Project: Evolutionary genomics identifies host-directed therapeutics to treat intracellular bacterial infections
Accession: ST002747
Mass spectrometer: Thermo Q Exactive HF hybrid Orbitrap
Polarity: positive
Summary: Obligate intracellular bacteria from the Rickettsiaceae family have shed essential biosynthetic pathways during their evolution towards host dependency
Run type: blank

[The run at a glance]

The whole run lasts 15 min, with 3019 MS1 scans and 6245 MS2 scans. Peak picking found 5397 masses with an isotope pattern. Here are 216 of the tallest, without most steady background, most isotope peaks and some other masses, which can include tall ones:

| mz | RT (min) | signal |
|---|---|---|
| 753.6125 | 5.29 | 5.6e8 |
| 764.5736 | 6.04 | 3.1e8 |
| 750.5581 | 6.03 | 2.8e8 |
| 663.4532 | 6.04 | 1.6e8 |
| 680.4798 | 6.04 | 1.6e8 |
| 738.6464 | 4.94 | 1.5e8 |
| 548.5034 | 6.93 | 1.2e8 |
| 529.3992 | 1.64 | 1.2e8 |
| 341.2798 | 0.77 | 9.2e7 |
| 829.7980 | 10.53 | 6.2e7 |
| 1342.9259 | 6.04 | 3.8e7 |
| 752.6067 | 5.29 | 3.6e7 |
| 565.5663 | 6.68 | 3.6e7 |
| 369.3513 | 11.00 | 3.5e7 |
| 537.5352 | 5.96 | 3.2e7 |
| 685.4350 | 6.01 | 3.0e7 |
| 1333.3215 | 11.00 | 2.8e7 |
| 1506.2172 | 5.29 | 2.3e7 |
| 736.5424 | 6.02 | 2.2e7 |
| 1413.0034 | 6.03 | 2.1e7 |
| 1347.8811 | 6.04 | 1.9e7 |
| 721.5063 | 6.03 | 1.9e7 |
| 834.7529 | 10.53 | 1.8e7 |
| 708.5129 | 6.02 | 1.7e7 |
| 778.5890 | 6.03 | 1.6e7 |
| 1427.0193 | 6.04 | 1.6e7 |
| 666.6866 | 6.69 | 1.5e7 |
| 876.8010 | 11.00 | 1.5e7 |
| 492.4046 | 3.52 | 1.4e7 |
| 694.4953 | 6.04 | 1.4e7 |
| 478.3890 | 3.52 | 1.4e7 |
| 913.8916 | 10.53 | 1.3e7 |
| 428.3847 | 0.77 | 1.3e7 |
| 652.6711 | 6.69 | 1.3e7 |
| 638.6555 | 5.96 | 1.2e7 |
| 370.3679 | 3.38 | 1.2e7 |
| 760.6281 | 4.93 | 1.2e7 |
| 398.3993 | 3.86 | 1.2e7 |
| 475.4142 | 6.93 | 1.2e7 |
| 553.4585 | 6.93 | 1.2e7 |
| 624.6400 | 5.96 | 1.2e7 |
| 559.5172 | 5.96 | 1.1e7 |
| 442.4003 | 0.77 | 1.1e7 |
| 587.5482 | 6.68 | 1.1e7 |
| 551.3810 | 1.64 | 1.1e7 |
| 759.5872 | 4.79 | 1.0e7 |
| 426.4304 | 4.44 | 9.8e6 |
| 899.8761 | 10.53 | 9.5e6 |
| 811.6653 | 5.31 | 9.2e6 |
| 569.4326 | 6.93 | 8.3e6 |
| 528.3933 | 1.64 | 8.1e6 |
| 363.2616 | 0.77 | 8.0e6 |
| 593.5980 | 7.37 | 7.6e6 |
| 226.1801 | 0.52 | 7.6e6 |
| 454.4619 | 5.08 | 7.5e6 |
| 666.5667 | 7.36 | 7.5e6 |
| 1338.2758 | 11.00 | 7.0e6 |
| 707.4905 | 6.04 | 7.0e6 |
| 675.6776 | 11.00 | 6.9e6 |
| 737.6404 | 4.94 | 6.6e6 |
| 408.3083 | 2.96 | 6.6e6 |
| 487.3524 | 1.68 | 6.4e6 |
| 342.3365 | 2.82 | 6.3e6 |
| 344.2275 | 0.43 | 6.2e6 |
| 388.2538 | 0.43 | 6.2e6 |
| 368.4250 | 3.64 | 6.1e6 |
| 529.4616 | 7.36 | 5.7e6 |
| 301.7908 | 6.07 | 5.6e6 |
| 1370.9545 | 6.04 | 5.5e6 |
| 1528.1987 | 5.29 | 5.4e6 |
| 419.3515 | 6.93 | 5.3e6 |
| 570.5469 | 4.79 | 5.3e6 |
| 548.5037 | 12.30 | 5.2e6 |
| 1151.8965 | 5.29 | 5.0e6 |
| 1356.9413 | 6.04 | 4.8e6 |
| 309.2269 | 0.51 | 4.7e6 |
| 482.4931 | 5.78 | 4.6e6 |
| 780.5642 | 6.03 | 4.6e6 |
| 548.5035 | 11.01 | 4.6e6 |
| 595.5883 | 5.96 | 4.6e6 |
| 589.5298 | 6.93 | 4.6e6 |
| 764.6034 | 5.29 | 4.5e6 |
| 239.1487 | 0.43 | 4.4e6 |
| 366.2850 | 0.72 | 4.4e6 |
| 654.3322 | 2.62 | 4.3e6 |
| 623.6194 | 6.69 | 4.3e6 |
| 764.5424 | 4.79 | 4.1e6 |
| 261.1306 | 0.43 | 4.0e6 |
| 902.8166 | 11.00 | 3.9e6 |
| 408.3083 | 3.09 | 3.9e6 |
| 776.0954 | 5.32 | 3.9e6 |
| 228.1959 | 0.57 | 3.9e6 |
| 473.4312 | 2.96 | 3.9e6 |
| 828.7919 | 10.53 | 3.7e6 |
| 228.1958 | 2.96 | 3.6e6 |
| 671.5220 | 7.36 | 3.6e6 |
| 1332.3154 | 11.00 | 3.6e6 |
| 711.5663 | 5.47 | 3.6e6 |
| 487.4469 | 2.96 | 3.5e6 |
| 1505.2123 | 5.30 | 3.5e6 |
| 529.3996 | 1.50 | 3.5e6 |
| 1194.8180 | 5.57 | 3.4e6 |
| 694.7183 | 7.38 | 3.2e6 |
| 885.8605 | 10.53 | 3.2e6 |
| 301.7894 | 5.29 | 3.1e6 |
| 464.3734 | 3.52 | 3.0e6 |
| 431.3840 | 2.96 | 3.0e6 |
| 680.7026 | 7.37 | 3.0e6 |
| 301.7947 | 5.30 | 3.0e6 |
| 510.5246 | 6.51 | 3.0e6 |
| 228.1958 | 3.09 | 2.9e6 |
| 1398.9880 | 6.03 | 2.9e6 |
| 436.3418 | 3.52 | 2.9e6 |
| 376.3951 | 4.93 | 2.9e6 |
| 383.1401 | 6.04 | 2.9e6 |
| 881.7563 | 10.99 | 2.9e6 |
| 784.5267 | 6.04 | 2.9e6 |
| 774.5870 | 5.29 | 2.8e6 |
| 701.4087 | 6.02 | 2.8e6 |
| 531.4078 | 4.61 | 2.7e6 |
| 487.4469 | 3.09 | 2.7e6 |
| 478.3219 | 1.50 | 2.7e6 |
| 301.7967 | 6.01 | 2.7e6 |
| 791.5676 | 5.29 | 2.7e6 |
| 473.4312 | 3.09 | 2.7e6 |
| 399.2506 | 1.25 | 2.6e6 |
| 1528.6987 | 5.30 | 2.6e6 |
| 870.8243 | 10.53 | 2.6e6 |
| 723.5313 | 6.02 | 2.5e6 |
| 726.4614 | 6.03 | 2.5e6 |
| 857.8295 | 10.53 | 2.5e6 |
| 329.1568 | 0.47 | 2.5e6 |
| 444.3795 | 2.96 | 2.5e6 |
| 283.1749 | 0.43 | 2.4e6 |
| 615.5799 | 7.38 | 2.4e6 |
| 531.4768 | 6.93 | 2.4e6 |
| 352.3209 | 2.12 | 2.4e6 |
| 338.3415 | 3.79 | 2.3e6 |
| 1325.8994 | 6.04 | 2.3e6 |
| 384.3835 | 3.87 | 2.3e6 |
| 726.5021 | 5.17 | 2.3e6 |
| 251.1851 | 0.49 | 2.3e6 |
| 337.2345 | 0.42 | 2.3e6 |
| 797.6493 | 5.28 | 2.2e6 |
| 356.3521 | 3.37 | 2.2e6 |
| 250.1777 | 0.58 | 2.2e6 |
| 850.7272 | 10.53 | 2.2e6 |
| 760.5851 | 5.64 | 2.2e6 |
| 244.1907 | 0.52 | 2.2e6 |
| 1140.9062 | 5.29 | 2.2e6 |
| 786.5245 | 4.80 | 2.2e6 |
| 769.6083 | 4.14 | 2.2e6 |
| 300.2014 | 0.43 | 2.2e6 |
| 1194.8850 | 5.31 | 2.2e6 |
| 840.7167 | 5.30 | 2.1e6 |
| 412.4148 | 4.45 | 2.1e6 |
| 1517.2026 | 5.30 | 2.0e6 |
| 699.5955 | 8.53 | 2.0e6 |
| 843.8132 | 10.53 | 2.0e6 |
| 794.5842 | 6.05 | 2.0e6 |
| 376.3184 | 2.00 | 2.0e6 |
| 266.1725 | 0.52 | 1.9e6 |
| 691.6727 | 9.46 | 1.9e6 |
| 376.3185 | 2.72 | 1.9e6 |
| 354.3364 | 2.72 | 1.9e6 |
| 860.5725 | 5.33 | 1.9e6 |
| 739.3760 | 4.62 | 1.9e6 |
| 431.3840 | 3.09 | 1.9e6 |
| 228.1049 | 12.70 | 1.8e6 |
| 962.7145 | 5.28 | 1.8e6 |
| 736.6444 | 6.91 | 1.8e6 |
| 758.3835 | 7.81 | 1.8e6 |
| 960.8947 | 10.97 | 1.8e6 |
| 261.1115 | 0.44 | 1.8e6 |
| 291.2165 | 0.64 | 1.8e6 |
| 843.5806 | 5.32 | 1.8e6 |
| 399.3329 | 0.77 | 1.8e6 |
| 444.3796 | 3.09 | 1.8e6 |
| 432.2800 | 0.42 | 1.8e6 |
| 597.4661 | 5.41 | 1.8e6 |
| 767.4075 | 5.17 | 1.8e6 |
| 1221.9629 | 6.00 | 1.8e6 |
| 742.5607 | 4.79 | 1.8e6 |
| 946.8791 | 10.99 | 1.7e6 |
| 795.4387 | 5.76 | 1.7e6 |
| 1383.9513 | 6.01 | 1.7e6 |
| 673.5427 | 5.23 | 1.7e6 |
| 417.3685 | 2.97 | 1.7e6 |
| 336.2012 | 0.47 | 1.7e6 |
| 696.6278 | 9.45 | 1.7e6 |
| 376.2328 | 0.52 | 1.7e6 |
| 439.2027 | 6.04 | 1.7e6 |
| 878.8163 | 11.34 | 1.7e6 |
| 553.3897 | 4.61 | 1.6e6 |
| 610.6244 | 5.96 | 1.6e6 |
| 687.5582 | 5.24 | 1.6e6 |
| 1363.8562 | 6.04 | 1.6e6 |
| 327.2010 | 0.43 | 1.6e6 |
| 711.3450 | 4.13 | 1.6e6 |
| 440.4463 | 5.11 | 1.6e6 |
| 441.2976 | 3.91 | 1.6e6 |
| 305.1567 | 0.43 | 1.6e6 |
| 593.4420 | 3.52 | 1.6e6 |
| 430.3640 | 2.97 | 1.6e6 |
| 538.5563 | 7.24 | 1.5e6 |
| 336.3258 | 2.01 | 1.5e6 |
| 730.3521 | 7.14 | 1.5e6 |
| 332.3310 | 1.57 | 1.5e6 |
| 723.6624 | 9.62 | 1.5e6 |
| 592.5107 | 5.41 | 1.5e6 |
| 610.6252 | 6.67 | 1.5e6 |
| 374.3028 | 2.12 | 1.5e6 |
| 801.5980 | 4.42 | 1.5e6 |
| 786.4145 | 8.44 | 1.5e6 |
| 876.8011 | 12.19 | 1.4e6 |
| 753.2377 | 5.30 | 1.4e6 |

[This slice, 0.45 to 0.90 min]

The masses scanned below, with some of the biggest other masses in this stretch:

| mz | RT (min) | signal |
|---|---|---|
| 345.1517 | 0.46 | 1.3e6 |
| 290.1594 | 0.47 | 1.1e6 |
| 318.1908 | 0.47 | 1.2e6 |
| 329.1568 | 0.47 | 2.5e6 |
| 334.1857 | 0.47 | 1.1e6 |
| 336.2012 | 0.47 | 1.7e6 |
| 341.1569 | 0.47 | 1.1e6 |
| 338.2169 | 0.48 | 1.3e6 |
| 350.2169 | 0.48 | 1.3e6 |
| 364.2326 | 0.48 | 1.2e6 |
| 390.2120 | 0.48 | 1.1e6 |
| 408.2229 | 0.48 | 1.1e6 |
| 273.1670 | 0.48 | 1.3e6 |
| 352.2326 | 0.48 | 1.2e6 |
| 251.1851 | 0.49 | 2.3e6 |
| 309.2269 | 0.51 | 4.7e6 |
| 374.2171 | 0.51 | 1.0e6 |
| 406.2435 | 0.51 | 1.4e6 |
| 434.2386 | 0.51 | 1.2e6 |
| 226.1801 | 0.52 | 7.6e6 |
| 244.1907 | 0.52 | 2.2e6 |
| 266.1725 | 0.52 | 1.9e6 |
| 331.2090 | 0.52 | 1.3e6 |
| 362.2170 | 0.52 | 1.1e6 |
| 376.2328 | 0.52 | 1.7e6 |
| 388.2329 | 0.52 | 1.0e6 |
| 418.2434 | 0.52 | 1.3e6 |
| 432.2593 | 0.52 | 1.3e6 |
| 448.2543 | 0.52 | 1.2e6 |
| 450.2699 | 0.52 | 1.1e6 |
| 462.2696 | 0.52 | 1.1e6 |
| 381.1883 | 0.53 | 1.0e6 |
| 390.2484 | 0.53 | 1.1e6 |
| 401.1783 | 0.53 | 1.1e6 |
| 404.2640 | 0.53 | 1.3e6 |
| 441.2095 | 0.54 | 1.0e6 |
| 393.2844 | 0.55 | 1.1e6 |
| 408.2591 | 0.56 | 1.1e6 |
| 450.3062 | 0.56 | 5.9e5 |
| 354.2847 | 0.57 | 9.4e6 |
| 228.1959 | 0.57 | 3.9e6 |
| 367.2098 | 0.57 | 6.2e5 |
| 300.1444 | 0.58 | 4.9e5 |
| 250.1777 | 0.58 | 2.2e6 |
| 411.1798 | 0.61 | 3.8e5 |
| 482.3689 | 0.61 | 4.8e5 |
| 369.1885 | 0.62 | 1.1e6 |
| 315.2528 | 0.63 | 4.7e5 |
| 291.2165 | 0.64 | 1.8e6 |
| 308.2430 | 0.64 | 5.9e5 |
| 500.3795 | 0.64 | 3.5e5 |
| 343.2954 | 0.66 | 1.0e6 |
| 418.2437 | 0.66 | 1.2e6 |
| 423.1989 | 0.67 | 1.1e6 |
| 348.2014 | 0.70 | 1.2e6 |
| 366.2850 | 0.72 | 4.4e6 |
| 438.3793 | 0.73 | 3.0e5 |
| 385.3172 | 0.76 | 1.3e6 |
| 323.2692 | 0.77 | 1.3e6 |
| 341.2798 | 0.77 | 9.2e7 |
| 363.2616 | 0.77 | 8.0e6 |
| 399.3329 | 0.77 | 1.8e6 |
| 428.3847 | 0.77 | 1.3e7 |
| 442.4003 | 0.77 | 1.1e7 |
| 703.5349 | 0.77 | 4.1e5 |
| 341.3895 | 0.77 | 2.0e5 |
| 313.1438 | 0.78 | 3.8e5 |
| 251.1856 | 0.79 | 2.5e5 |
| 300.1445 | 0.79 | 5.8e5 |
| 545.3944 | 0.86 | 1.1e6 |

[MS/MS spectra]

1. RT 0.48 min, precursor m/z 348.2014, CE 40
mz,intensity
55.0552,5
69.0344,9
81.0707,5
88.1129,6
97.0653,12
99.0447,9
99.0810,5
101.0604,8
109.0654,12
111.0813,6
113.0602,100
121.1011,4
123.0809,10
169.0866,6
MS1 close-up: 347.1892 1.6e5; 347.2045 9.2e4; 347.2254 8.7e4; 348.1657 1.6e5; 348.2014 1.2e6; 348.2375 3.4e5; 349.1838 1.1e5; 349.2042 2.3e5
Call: Tentatively Tetraethylene glycol dimethacrylate, C=C(C)C(=O)OCCOCCOCCOCCOC(=O)C(=C)C (C16H26O7, [M+NH4]+).
Peak assignments: 169.0866 = C9H13O3+; 123.0809 = C8H11O+; 121.1011 = C9H13+; 113.0602 = C6H9O2+; 111.0813 = C7H11O+; 109.0654 = C7H9O+; 101.0604 = C5H9O2+; 99.0810 = C6H11O+; 99.0447 = C5H7O2+; 97.0653 = C6H9O+; 81.0707 = C6H9+; 69.0344 = C4H5O+; 55.0552 = C4H7+
Structure candidates for C16H26O7 [M+NH4]+, most likely first: Tetraethylene glycol dimethacrylate, C=C(C)C(=O)OCCOCCOCCOCCOC(=O)C(=C)C (66%); none of these (34%)

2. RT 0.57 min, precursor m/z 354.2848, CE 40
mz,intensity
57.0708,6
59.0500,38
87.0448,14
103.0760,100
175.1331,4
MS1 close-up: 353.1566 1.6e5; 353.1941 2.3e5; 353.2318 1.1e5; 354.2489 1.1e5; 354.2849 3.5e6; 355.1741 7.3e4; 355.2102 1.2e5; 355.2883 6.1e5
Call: Likely formula C17H36O6 ([M+NH4]+, ion C17H40NO6+).
Peak assignments: 175.1331 = C9H19O3+; 103.0760 = C5H11O2+; 87.0448 = C4H7O2+; 59.0500 = C3H7O+; 57.0708 = C4H9+
Structure candidates for C17H36O6 [M+NH4]+, most likely first: CCCCOCCOCCOCOCCOCCOCCCC (38%); none of these (62%)

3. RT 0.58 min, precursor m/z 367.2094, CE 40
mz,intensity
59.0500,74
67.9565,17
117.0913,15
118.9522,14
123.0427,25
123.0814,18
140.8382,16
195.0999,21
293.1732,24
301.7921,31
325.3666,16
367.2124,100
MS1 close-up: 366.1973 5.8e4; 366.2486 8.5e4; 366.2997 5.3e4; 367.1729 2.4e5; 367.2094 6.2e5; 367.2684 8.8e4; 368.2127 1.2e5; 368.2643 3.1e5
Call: Ion formula probably C18H32NaO6+.
Peak assignments: 367.2124 = C18H32NaO6+ (precursor); 293.1732 = C15H26NaO4+ (C3H6O2 lost); 195.0999 = C9H16NaO3+; 123.0814 = C8H11O+; 123.0427 = C5H8NaO2+; 117.0913 = C6H13O2+; 59.0500 = C3H7O+

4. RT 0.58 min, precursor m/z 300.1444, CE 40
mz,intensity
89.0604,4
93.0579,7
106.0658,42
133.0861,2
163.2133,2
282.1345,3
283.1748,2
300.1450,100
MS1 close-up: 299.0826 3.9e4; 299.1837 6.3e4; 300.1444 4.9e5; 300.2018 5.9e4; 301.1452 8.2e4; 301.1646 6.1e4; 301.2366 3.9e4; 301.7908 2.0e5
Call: Ion C14H22NO6+; neutral C14H21NO6, RDBE 5; structure open.
Peak assignments: 300.1450 = C14H22NO6+ (precursor); 282.1345 = C14H20NO5+ (H2O lost); 133.0861 = C6H13O3+; 106.0658 = C7H8N+; 93.0579 = C6H7N+•; 89.0604 = C4H9O2+

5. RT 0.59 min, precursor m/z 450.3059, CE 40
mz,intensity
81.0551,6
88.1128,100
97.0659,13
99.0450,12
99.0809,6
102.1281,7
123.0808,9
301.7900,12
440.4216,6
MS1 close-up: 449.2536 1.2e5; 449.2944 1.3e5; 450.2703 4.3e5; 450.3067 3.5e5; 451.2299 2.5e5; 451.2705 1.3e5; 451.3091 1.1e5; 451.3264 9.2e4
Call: Ranked ion formulas (unconfirmed): C22H44NO8+ 0.88. If C22H44NO8+: assigned product ions: 123.0808 C8H11O+, 99.0809 C6H11O+, 99.0450 C5H7O2+, 97.0659 C6H9O+. The spectrum may be mixed.

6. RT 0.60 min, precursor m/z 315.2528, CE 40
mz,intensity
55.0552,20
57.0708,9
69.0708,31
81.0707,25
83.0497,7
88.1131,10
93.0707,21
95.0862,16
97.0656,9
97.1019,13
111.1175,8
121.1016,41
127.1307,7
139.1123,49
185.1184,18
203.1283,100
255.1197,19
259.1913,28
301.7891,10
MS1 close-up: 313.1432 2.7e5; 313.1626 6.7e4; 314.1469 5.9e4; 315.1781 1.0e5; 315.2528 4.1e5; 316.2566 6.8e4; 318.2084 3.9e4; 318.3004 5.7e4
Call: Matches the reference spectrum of Dibutyl sebacate. Formula C18H34O4, ion [M+H]+, structure CCCCOC(=O)CCCCCCCCC(=O)OCCCC. No standard was run, so an isomer is possible.
Peak assignments: 259.1913 = C14H27O4+ from *OC(=O)CCCCCCCCC(=O)OCCCC; 203.1283 = C10H19O4+; 185.1184 = C10H17O3+; 139.1123 = C9H15O+; 121.1016 = C9H13+; 111.1175 = C8H15+; 97.1019 = C7H13+; 97.0656 = C6H9O+; 95.0862 = C7H11+; 93.0707 = C7H9+; 83.0497 = C5H7O+; 81.0707 = C6H9+; 69.0708 = C5H9+; 57.0708 = C4H9+ from *CCCC; 55.0552 = C4H7+

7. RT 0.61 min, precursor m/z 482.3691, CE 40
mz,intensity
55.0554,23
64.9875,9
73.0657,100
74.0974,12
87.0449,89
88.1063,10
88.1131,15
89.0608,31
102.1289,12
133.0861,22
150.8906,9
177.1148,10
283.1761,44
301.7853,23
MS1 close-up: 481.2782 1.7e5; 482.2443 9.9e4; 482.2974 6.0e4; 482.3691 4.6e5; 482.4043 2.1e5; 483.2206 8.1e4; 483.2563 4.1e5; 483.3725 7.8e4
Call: Likely formula C24H48O8 ([M+NH4]+, ion C24H52NO8+).
Peak assignments: 283.1761 = C12H27O7+; 133.0861 = C6H13O3+; 89.0608 = C4H9O2+; 87.0449 = C4H7O2+; 73.0657 = C4H9O+; 55.0554 = C4H7+

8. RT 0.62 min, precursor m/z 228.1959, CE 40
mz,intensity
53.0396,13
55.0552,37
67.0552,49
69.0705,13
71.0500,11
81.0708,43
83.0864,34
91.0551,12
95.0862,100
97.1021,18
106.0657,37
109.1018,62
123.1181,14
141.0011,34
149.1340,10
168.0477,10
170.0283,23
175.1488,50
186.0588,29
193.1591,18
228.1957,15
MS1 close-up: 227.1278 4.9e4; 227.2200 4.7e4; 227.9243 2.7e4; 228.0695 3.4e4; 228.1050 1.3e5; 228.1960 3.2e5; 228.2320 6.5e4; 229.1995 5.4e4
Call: The ion is C13H26NO2+.
Peak assignments: 228.1957 = C13H26NO2+ (precursor); 193.1591 = C13H21O+ (H2O + NH3 lost); 175.1488 = C13H19+ (2 H2O + NH3 lost); 149.1340 = C11H17+; 123.1181 = C9H15+; 109.1018 = C8H13+; 106.0657 = C7H8N+; 97.1021 = C7H13+; 95.0862 = C7H11+; 91.0551 = C7H7+; 83.0864 = C6H11+; 81.0708 = C6H9+; 71.0500 = C4H7O+; 69.0705 = C5H9+; 67.0552 = C5H7+; 55.0552 = C4H7+; 53.0396 = C4H5+

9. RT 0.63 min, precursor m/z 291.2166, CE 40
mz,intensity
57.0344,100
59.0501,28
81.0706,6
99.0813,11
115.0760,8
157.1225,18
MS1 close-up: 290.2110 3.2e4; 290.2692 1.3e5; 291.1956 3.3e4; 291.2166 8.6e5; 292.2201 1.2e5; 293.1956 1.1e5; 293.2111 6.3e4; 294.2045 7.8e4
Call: Tentatively C=CCOCC(C)OCC(C)OCC(C)OCC(C)O or a related isomer (C15H30O5, [M+H]+).
Peak assignments: 157.1225 = C9H17O2+; 115.0760 = C6H11O2+; 99.0813 = C6H11O+; 81.0706 = C6H9+; 59.0501 = C3H7O+; 57.0344 = C3H5O+
Structure candidates for C15H30O5 [M+H]+, most likely first: C=CCOCC(C)OCC(C)OCC(C)OCC(C)O (40%); 2-[2-[2-(2-prop-2-enoxypropoxy)propoxy]propoxy]propan-1-ol, C=CCOC(C)COC(C)COC(C)COC(C)CO (18%); none of these (42%)

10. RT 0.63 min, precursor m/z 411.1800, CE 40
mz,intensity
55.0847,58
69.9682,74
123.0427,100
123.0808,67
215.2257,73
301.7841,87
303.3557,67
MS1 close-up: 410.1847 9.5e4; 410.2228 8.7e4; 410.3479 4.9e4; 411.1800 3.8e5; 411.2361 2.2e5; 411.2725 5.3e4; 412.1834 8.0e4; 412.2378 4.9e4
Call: Ion formula probably C24H27O6+. Another ion of the same compound would help confirm this. Much of the strong signal is not assigned to this ion. The spectrum may be mixed.

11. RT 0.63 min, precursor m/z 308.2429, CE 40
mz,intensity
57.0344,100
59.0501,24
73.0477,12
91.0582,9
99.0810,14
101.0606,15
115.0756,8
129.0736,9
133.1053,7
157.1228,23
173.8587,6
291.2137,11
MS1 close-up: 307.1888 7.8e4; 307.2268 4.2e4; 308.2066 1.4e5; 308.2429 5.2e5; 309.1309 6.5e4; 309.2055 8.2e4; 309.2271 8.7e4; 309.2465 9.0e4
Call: Appears at about the same time as scan 9, and together they fit one molecule, C15H30O5, as [M+H]+ there and [M+NH4]+ here. So this ion is probably C15H34NO5+.
Peak assignments: 157.1228 = C9H17O2+; 115.0756 = C6H11O2+; 101.0606 = C5H9O2+; 99.0810 = C6H11O+; 59.0501 = C3H7O+; 57.0344 = C3H5O+
Structure candidates for C15H30O5 [M+NH4]+, most likely first: C=CCOCC(C)OCC(C)OCC(C)OCC(C)O (44%); 2-[2-[2-(2-prop-2-enoxypropoxy)propoxy]propoxy]propan-1-ol, C=CCOC(C)COC(C)COC(C)COC(C)CO (9%); CC1COC(C)COC(C)COC(C)COC(C)CO1 (in silico) (3%); none of these (44%)

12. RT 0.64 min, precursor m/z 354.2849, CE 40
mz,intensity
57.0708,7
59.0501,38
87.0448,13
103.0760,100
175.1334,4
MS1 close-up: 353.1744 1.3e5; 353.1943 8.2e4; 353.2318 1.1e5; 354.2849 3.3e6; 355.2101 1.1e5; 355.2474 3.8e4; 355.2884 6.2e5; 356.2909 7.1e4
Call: Likely formula C17H36O6 ([M+NH4]+, ion C17H40NO6+). Class: Organooxygen compounds.
Peak assignments: 175.1334 = C9H19O3+; 103.0760 = C5H11O2+; 87.0448 = C4H7O2+; 59.0501 = C3H7O+; 57.0708 = C4H9+
Structure candidates for C17H36O6 [M+NH4]+, most likely first: CCCCOCCOCCOCOCCOCCOCCCC (38%); none of these (62%)

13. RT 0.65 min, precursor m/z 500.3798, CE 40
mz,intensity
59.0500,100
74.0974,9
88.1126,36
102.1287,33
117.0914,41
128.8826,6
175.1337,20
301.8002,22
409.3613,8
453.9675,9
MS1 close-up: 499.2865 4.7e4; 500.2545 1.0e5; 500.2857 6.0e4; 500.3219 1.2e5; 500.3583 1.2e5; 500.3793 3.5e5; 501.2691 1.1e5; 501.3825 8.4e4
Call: The ion is C24H54NO9+.
Peak assignments: 175.1337 = C9H19O3+; 117.0914 = C6H13O2+; 59.0500 = C3H7O+

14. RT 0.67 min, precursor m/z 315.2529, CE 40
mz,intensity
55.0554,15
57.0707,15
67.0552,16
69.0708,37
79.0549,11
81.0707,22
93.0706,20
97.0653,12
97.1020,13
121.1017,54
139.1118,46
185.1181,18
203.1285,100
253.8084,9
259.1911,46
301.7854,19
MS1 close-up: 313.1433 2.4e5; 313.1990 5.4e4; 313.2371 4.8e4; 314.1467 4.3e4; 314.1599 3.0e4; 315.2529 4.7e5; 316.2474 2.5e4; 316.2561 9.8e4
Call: Putatively Dibutyl sebacate (C18H34O4, [M+H]+): CCCCOC(=O)CCCCCCCCC(=O)OCCCC A positional isomer or stereoisomer could give the same spectrum.
Peak assignments: 259.1911 = C14H27O4+ from *OC(=O)CCCCCCCCC(=O)OCCCC; 203.1285 = C10H19O4+; 185.1181 = C10H17O3+; 139.1118 = C9H15O+; 121.1017 = C9H13+; 97.1020 = C7H13+; 97.0653 = C6H9O+; 93.0706 = C7H9+; 81.0707 = C6H9+; 79.0549 = C6H7+; 69.0708 = C5H9+; 67.0552 = C5H7+; 57.0707 = C4H9+ from *CCCC; 55.0554 = C4H7+

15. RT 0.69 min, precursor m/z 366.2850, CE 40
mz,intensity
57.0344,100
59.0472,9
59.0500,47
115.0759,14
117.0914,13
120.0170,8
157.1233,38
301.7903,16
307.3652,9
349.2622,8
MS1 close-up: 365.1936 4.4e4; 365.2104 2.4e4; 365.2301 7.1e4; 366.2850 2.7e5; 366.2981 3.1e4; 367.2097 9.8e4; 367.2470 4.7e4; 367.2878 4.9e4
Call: Likely formula C18H36O6 ([M+NH4]+, ion C18H40NO6+).
Peak assignments: 157.1233 = C9H17O2+; 117.0914 = C6H13O2+; 115.0759 = C6H11O2+; 59.0500 = C3H7O+; 57.0344 = C3H5O+
Structure candidates for C18H36O6 [M+NH4]+, most likely first: C=CCOCC(C)OCC(C)OCC(C)OCC(C)OCC(C)O (38%); C=CCOC(C)COC(C)COC(C)COC(C)COC(C)CO (17%); CC1COC(C)COC(C)COC(C)COC(C)COC(C)CO1 (16%); none of these (29%)

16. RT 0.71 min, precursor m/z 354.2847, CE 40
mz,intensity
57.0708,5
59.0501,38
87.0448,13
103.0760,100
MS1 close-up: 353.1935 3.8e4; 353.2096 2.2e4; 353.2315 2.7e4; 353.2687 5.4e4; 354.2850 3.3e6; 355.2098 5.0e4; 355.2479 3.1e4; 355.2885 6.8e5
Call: Likely formula C17H36O6 ([M+NH4]+, ion C17H40NO6+). Class: Organooxygen compounds.
Peak assignments: 103.0760 = C5H11O2+; 87.0448 = C4H7O2+; 59.0501 = C3H7O+; 57.0708 = C4H9+
Structure candidates for C17H36O6 [M+NH4]+, most likely first: CCCCOCCOCCOCOCCOCCOCCCC (38%); none of these (62%)

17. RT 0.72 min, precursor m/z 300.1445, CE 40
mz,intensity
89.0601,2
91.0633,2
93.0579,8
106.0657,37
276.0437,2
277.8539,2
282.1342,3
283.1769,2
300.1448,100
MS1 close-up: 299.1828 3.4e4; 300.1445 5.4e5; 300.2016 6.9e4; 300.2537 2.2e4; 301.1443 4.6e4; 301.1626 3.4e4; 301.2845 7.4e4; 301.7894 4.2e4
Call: Formula only (level 4): C14H21NO6, [M+H]+.
Peak assignments: 300.1448 = C14H22NO6+ (precursor); 282.1342 = C14H20NO5+ (H2O lost); 106.0657 = C7H8N+; 93.0579 = C6H7N+•; 89.0601 = C4H9O2+

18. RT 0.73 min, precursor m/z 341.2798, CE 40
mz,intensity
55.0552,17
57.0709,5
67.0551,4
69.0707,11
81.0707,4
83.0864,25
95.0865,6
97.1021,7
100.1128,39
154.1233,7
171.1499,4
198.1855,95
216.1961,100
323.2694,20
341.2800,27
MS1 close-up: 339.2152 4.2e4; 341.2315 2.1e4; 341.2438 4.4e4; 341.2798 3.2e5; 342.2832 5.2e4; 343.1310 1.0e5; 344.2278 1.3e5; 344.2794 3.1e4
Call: The ion is C19H37N2O3+.
Peak assignments: 341.2800 = C19H37N2O3+ (precursor); 216.1961 = C12H26NO2+; 198.1855 = C12H24NO+; 171.1499 = C9H19N2O+; 154.1233 = C9H16NO+; 100.1128 = C6H14N+; 97.1021 = C7H13+; 95.0865 = C7H11+; 83.0864 = C6H11+; 81.0707 = C6H9+; 69.0707 = C5H9+; 67.0551 = C5H7+; 57.0709 = C4H9+; 55.0552 = C4H7+

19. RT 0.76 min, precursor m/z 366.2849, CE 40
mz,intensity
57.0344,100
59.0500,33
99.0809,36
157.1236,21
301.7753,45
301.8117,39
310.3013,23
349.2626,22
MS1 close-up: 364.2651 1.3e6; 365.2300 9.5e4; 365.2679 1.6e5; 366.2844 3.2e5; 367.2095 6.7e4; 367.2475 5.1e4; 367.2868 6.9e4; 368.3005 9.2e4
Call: Likely formula C18H36O6 ([M+NH4]+, ion C18H40NO6+).
Peak assignments: 157.1236 = C9H17O2+; 99.0809 = C6H11O+; 59.0500 = C3H7O+; 57.0344 = C3H5O+
Structure candidates for C18H36O6 [M+NH4]+, most likely first: C=CCOCC(C)OCC(C)OCC(C)OCC(C)OCC(C)O (38%); C=CCOC(C)COC(C)COC(C)COC(C)COC(C)CO (17%); CC1COC(C)COC(C)COC(C)COC(C)COC(C)CO1 (16%); none of these (29%)

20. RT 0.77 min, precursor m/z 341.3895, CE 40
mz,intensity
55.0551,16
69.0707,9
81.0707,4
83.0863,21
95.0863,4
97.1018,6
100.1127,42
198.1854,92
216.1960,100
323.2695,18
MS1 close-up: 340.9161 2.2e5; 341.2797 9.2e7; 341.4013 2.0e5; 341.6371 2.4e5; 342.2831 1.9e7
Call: Fragments with one fitting formula: 100.1127 C6H14N+, 97.1018 C7H13+, 83.0863 C6H11+, 69.0707 C5H9+, 55.0551 C4H7+. The spectrum may be mixed.

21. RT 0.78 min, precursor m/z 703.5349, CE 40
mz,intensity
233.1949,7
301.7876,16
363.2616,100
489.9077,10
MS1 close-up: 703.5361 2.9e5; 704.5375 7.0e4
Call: Comes out with scan 18, and the two masses fit one molecule, C19H36N2O3, as [M+H]+ there and [2M+Na]+ here. So this ion is probably C38H72N4NaO6+.
Peak assignments: 363.2616 = C16H35N4O5+

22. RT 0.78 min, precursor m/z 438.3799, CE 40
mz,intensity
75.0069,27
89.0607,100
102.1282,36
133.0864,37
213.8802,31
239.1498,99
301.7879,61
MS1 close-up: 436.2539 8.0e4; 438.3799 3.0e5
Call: The ion is C23H52NO6+.
Peak assignments: 239.1498 = C10H23O6+

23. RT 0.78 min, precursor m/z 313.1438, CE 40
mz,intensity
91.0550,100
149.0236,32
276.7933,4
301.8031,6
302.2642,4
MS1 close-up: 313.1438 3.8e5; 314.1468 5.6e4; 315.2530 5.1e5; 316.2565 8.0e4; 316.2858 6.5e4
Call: Benzyl butyl phthalate, CCCCOC(=O)c1ccccc1C(=O)OCc1ccccc1 or a close isomer (C19H20O4, [M+H]+).
Peak assignments: 149.0236 = C8H5O3+; 91.0550 = C7H7+

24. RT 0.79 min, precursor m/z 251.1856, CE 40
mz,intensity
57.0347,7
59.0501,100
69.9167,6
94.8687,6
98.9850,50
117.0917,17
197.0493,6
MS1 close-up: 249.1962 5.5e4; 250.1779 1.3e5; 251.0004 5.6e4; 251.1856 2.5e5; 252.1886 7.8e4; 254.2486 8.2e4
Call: Likely formula C12H26O5 ([M+H]+, ion C12H27O5+).
Peak assignments: 117.0917 = C6H13O2+; 59.0501 = C3H7O+; 57.0347 = C3H5O+
Structure candidates for C12H26O5 [M+H]+, most likely first: Tetrapropylene glycol, CC(O)COC(C)COC(C)COC(C)CO (46%); 3-[3-[3-(3-hydroxypropoxy)propoxy]propoxy]propan-1-ol, OCCCOCCCOCCCOCCCO (10%); CC(O)COCC(C)OC(C)COCC(C)O (6%); CC(O)COC(C)COCC(C)OCC(C)O (6%); 1-[2-[2-(2-hydroxypropoxy)propoxy]propoxy]propan-2-ol, CC(O)COCC(C)OCC(C)OCC(C)O (6%); none of these (26%)

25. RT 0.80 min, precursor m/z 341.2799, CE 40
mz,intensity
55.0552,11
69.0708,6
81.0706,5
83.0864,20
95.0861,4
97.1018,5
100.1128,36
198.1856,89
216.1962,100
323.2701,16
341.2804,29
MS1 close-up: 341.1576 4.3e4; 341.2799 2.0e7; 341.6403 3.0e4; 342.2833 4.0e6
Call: The ion is C19H37N2O3+.
Peak assignments: 341.2804 = C19H37N2O3+ (precursor); 323.2701 = C19H35N2O2+ (H2O lost); 216.1962 = C12H26NO2+; 198.1856 = C12H24NO+; 100.1128 = C6H14N+; 97.1018 = C7H13+; 95.0861 = C7H11+; 83.0864 = C6H11+; 81.0706 = C6H9+; 69.0708 = C5H9+; 55.0552 = C4H7+

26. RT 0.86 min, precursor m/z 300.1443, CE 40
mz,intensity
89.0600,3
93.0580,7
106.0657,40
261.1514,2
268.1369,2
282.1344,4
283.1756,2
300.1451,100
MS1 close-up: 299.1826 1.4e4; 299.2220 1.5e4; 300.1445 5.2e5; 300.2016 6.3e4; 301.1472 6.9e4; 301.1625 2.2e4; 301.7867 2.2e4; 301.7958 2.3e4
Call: Best formula C14H21NO6 as [M+H]+; not identified further.
Peak assignments: 300.1451 = C14H22NO6+ (precursor); 282.1344 = C14H20NO5+ (H2O lost); 106.0657 = C7H8N+; 93.0580 = C6H7N+•; 89.0600 = C4H9O2+

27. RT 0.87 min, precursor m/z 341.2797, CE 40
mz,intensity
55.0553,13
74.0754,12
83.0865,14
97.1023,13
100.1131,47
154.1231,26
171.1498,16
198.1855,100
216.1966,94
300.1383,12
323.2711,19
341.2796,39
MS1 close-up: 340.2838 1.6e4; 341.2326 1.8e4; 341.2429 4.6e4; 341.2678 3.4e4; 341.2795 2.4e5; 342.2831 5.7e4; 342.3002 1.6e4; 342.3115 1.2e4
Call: Level 2: CUDA (internal standard) | C19H36N2O3 | [M+H]+ | O=C(O)CCCCCCCCCCCN=C(O)NC1CCCCC1 Chain, branch and double-bond positions are not determined.
Peak assignments: 341.2796 = C19H37N2O3+ (precursor); 323.2711 = C19H35N2O2+ (H2O lost); 216.1966 = C12H26NO2+; 198.1855 = C12H24NO+; 100.1131 = C6H14N+; 97.1023 = C7H13+; 83.0865 = C6H11+

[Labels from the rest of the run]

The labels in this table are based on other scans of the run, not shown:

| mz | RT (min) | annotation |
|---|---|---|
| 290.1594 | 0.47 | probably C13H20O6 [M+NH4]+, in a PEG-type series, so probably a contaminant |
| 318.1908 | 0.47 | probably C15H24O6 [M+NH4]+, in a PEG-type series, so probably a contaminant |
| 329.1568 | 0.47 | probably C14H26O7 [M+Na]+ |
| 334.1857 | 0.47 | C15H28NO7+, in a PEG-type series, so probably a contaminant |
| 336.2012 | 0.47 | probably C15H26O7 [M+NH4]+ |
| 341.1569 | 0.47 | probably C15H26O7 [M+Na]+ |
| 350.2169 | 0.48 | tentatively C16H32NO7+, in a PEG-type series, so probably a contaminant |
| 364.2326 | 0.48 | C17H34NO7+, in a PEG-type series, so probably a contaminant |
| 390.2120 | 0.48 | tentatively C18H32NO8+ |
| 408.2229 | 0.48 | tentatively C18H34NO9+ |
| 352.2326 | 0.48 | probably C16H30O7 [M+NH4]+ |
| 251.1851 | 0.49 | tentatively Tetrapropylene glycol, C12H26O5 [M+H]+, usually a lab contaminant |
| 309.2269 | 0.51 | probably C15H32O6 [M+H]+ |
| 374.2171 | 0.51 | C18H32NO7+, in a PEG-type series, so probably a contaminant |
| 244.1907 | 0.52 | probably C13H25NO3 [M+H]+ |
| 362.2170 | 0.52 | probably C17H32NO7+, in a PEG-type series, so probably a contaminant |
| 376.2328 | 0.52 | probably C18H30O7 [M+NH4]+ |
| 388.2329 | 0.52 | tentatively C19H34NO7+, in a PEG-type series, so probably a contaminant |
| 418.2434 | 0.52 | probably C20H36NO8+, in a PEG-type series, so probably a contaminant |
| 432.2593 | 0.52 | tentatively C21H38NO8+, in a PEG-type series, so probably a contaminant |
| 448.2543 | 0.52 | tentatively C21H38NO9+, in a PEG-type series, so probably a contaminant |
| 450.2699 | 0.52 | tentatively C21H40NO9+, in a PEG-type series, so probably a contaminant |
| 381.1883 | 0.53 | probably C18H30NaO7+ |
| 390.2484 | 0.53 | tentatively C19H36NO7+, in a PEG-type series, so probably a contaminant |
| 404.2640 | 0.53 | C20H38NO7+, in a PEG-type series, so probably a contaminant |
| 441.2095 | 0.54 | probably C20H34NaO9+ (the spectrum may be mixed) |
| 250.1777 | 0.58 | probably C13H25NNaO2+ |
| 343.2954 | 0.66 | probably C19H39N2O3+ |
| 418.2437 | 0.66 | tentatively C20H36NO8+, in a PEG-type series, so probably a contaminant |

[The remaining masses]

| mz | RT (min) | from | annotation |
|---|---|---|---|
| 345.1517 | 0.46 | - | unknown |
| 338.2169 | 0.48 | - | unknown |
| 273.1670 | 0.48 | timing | probably [M+Na]+ of the molecule that gives 251.1851 (tentatively Tetrapropylene glycol), usually a lab contaminant |
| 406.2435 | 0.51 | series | likely an ethoxylated polymer, one of a series with steps of C2H4O |
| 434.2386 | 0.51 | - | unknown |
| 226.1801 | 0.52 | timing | probably [M+H-H2O]+ of the molecule that gives 244.1907 (C13H25NO3) |
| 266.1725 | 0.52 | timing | probably [M+Na]+ of the molecule that gives 244.1907 (C13H25NO3) |
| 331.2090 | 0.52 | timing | probably [M+Na]+ of the molecule that gives 309.2269 (C15H32O6) |
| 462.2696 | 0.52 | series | likely an ethoxylated polymer, one of a series with steps of C2H4O |
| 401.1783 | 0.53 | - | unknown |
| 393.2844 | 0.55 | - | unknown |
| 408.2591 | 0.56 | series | likely an ethoxylated polymer, one of a series with steps of C2H4O |
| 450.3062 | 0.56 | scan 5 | unknown |
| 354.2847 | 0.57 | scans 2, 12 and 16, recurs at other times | probably C17H36O6 [M+NH4]+ (perhaps background, or a peak's tail) |
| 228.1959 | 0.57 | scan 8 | C13H26NO2+ |
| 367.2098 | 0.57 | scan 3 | tentatively C18H32NaO6+ |
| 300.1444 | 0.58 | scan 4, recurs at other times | C14H22NO6+ (perhaps background, or a peak's tail) |
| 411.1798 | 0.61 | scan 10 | tentatively C24H27O6+ (the spectrum may be mixed) |
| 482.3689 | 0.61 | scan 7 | probably C24H48O8 [M+NH4]+ |
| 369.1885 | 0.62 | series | likely an ethoxylated polymer, one of a series with steps of C2H4O |
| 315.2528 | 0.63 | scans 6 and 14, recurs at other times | putatively Dibutyl sebacate, C18H34O4 [M+H]+, usually a lab contaminant (perhaps background, or a peak's tail) |
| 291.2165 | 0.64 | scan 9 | tentatively C=CCOCC(C)OCC(C)OCC(C)OCC(C)O or an isomer, C15H30O5 [M+H]+, usually a lab contaminant |
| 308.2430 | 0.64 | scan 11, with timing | probably [M+NH4]+ of the molecule that gives 291.2165 (tentatively C=CCOCC(C)OCC(C)OCC(C)OCC(C)O or an isomer), usually a lab contaminant |
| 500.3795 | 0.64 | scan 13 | C24H54NO9+ |
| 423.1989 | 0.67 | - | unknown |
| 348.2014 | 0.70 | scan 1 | tentatively Tetraethylene glycol dimethacrylate, C16H26O7 [M+NH4]+, usually a lab contaminant |
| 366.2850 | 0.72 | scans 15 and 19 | probably C18H36O6 [M+NH4]+ |
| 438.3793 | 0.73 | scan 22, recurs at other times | C23H52NO6+ (perhaps background, or a peak's tail) |
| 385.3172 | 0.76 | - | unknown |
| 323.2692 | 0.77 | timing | probably [M+H-H2O]+ of the molecule that gives 341.2798 (putatively CUDA (internal standard) or an isomer), often an added standard |
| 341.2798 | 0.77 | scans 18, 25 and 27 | putatively CUDA (internal standard) or an isomer, C19H36N2O3 [M+H]+, often an added standard |
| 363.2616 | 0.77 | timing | probably [M+Na]+ of the molecule that gives 341.2798 (putatively CUDA (internal standard) or an isomer), often an added standard |
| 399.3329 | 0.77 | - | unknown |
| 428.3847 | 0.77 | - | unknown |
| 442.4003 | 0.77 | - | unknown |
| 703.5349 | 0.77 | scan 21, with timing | probably [2M+Na]+ of the molecule that gives 341.2798 (putatively CUDA (internal standard) or an isomer), often an added standard |
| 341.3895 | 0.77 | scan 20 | unknown |
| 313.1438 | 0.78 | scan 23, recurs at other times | Benzyl butyl phthalate or an isomer, C19H20O4 [M+H]+, usually a lab contaminant (perhaps background, or a peak's tail) |
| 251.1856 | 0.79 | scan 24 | probably C12H26O5 [M+H]+ |
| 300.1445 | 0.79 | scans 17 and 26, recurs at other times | probably C14H21NO6 [M+H]+ (perhaps background, or a peak's tail) |
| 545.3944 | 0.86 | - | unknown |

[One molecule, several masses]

- At 0.49 min, 2 masses probably come from one molecule, tentatively Tetrapropylene glycol (C12H26O5), usually a lab contaminant: 251.1851 [M+H]+ and 273.1670 [M+Na]+.
- At 0.51 min, 2 masses probably come from one molecule, C15H32O6: 309.2269 [M+H]+ and 331.2090 [M+Na]+.
- At 0.52 min, 3 masses probably come from one molecule, C13H25NO3: 244.1907 [M+H]+, 266.1725 [M+Na]+ and 226.1801 [M+H-H2O]+.
- At 0.64 min, 2 masses probably come from one molecule, tentatively C=CCOCC(C)OCC(C)OCC(C)OCC(C)O or an isomer (C15H30O5), usually a lab contaminant: 291.2165 [M+H]+ and 308.2430 [M+NH4]+.
- At 0.77 min, 4 masses probably come from one molecule, putatively CUDA (internal standard) or an isomer (C19H36N2O3), often an added standard: 341.2798 [M+H]+, 363.2616 [M+Na]+, 323.2692 [M+H-H2O]+ and 703.5349 [2M+Na]+.